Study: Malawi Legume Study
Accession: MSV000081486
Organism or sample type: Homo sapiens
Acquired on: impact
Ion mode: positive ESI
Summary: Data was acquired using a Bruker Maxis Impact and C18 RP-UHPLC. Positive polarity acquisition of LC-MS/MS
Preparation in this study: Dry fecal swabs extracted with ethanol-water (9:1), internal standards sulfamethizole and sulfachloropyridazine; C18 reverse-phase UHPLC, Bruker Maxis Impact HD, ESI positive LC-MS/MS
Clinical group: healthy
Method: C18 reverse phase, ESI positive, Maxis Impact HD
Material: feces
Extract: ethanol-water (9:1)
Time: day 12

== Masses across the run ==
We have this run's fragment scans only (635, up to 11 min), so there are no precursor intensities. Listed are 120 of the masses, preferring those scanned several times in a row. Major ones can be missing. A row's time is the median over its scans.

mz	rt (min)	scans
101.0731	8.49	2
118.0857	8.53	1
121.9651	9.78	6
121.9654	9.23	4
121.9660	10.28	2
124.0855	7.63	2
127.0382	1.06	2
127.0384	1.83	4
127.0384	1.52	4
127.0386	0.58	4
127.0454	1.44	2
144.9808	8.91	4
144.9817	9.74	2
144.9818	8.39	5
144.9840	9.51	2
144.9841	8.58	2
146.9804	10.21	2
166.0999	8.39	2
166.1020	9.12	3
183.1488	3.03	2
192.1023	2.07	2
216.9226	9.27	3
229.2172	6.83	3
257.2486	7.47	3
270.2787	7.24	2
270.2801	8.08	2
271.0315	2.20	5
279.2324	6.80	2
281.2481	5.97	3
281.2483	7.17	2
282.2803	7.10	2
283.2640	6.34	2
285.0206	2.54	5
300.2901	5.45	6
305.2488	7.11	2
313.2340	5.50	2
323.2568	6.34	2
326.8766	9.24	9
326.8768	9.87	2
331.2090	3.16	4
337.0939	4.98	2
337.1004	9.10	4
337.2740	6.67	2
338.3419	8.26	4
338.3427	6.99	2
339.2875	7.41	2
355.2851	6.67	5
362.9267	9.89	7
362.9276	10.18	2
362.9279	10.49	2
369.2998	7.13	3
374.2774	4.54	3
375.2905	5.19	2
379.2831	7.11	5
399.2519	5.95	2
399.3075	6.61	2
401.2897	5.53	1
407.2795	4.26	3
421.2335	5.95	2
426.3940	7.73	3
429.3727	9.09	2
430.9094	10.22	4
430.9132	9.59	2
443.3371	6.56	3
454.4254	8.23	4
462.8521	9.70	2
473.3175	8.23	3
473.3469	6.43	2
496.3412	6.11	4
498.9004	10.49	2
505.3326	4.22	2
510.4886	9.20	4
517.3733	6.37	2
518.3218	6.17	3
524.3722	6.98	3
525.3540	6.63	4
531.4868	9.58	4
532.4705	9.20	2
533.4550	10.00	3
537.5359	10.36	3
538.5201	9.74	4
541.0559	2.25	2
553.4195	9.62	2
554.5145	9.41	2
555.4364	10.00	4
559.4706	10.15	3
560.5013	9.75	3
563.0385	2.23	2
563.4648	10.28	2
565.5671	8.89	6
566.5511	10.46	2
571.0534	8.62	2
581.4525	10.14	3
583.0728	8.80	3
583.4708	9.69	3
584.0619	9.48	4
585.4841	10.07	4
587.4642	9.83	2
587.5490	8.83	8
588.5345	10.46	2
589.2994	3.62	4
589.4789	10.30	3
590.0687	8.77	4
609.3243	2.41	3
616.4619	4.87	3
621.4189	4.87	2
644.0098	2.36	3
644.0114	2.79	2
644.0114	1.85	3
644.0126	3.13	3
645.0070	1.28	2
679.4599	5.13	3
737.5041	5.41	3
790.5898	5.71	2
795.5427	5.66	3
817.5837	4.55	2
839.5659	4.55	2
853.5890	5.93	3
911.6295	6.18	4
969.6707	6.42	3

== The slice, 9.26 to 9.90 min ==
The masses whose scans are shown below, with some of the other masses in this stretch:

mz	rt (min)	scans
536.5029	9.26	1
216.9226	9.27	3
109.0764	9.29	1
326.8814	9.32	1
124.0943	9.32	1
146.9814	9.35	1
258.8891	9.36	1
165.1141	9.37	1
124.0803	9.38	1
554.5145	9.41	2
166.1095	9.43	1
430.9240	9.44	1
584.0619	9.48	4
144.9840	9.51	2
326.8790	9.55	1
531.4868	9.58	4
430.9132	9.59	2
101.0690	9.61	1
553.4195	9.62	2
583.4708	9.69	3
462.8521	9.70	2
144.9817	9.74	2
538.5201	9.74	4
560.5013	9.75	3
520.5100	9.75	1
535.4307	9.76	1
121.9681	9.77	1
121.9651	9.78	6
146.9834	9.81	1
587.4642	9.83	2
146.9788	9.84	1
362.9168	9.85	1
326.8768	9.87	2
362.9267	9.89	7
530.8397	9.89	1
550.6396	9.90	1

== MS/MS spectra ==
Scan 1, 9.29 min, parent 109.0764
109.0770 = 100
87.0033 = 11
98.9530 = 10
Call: Best ion formula, uncertain: C6H9N2+. A better scan would help confirm this.

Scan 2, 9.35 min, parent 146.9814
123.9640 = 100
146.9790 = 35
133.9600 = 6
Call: Reads as inorganic or metal-containing ion.

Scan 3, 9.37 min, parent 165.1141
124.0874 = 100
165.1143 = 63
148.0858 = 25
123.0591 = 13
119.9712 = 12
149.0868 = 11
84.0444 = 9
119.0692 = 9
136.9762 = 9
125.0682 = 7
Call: Best ion formula, uncertain: C8H13N4+. A better scan would help confirm this.
Annotated peaks: m/z 124.0874 C6H10N3+; m/z 148.0858 C8H10N3+; m/z 165.1143 C8H13N4+ (precursor)

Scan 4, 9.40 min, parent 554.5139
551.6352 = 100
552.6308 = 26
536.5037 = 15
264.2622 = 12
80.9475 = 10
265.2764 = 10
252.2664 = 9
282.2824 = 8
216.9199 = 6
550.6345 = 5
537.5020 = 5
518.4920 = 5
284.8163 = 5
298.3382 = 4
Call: Best ion formula, uncertain: C34H68NO4+. Some main peaks are unassigned, so the spectrum may be mixed.

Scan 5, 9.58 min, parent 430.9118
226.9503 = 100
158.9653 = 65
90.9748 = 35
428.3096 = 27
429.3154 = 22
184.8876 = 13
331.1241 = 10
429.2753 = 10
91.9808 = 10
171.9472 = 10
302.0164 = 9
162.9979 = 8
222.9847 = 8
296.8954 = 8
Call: Reads as salt cluster ion. A better scan would help confirm this.

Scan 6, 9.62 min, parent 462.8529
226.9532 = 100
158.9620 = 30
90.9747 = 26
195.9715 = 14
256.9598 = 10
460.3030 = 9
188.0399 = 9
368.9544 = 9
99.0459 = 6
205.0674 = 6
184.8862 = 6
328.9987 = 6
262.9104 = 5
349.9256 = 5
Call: Reads as salt cluster ion (C4H8O10Cl2Na6K+). A better scan would help confirm this.

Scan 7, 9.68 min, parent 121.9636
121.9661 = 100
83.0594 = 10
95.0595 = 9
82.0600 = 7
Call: Reads as inorganic or metal-containing ion. A better scan would help confirm this.

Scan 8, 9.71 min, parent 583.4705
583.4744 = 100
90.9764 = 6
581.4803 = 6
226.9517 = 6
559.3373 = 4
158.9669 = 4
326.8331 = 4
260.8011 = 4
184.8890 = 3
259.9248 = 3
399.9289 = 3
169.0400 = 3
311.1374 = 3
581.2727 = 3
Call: Best ion formula, uncertain: C36H64NaO4+. This ion alone may not settle the call.

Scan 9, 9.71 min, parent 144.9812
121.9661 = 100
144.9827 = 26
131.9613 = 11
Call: Reads as inorganic or metal-containing ion.

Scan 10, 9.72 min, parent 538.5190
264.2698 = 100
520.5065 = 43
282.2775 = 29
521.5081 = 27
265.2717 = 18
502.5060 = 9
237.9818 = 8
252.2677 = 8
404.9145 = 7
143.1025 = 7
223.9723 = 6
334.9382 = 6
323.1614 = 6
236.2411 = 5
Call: Level 3: Cer 18:1;O2/16:0 | C34H67NO3 | [M+H]+. Double-bond positions are not determined.
Annotated peaks: m/z 252.2677 C17H34N+; m/z 264.2698 C18H34N+; m/z 282.2775 C18H36NO+; m/z 520.5065 C34H66NO2+

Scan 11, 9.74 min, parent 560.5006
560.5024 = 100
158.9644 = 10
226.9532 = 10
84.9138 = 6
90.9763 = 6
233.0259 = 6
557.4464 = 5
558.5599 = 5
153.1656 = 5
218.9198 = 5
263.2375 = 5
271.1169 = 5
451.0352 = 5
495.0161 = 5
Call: Elutes with scan 10, and the two masses fit one molecule, C34H67NO3, as [M+H]+ there and [M+Na]+ here. Without that clue: Best ion formula, uncertain: C36H66NO3+. A better scan would help confirm this.

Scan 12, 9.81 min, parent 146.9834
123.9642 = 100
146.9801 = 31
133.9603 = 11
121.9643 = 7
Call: Reads as inorganic or metal-containing ion.

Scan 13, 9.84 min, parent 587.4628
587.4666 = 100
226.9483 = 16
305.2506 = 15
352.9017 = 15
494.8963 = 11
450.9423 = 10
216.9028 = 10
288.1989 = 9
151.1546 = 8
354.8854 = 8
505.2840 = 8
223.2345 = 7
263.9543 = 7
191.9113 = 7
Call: Best ion formula, uncertain: C37H63O5+. A better scan would help confirm this.

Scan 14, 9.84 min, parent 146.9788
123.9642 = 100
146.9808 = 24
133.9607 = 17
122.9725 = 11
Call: Reads as inorganic or metal-containing ion.

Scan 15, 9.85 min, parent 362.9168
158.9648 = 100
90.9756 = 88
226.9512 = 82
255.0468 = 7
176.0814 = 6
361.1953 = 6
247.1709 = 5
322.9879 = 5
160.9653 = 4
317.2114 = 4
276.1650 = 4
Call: Reads as inorganic or metal-containing ion.

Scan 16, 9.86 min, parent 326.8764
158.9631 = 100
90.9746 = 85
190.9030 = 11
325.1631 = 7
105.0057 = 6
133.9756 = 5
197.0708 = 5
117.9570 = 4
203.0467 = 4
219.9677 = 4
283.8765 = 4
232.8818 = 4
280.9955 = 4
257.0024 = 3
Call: Reads as salt cluster ion (C2H4O4Cl2F3Na3K+). A better scan would help confirm this.

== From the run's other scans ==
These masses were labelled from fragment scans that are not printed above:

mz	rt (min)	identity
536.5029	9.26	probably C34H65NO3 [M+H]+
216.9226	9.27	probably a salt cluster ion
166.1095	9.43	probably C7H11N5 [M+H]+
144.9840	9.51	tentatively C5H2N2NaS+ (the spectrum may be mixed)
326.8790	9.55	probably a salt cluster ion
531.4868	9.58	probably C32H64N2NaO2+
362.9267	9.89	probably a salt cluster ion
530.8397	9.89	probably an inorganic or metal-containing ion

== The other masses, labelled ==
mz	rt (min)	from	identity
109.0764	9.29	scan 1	tentatively C6H9N2+
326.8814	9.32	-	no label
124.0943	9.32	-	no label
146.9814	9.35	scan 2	probably an inorganic or metal-containing ion
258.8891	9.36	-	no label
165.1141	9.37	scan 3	tentatively C8H13N4+
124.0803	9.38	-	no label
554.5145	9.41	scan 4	tentatively C34H68NO4+ (the spectrum may be mixed)
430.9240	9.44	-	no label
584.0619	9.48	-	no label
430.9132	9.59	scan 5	probably a salt cluster ion
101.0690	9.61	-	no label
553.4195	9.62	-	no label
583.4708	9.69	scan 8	tentatively C36H64NaO4+
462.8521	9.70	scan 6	probably a salt cluster ion
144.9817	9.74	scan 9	probably an inorganic or metal-containing ion
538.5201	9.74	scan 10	Cer 18:1;O2/16:0, C34H67NO3 [M+H]+
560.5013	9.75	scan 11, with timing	tentatively C36H66NO3+, though it may just be [M+Na]+ of the molecule that gives 538.5201 (Cer 18:1;O2/16:0)
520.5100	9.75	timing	probably [M+H-H2O]+ of the molecule that gives 538.5201 (Cer 18:1;O2/16:0)
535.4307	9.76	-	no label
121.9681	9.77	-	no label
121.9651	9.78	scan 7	probably an inorganic or metal-containing ion
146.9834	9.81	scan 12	probably an inorganic or metal-containing ion
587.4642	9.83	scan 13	tentatively C37H63O5+
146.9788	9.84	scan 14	probably an inorganic or metal-containing ion
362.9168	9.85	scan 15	probably an inorganic or metal-containing ion
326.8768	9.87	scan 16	probably a salt cluster ion
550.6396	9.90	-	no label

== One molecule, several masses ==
- At 9.74 min, 2 masses probably come from one molecule, Cer 18:1;O2/16:0 (C34H67NO3): 538.5201 [M+H]+ and 520.5100 [M+H-H2O]+.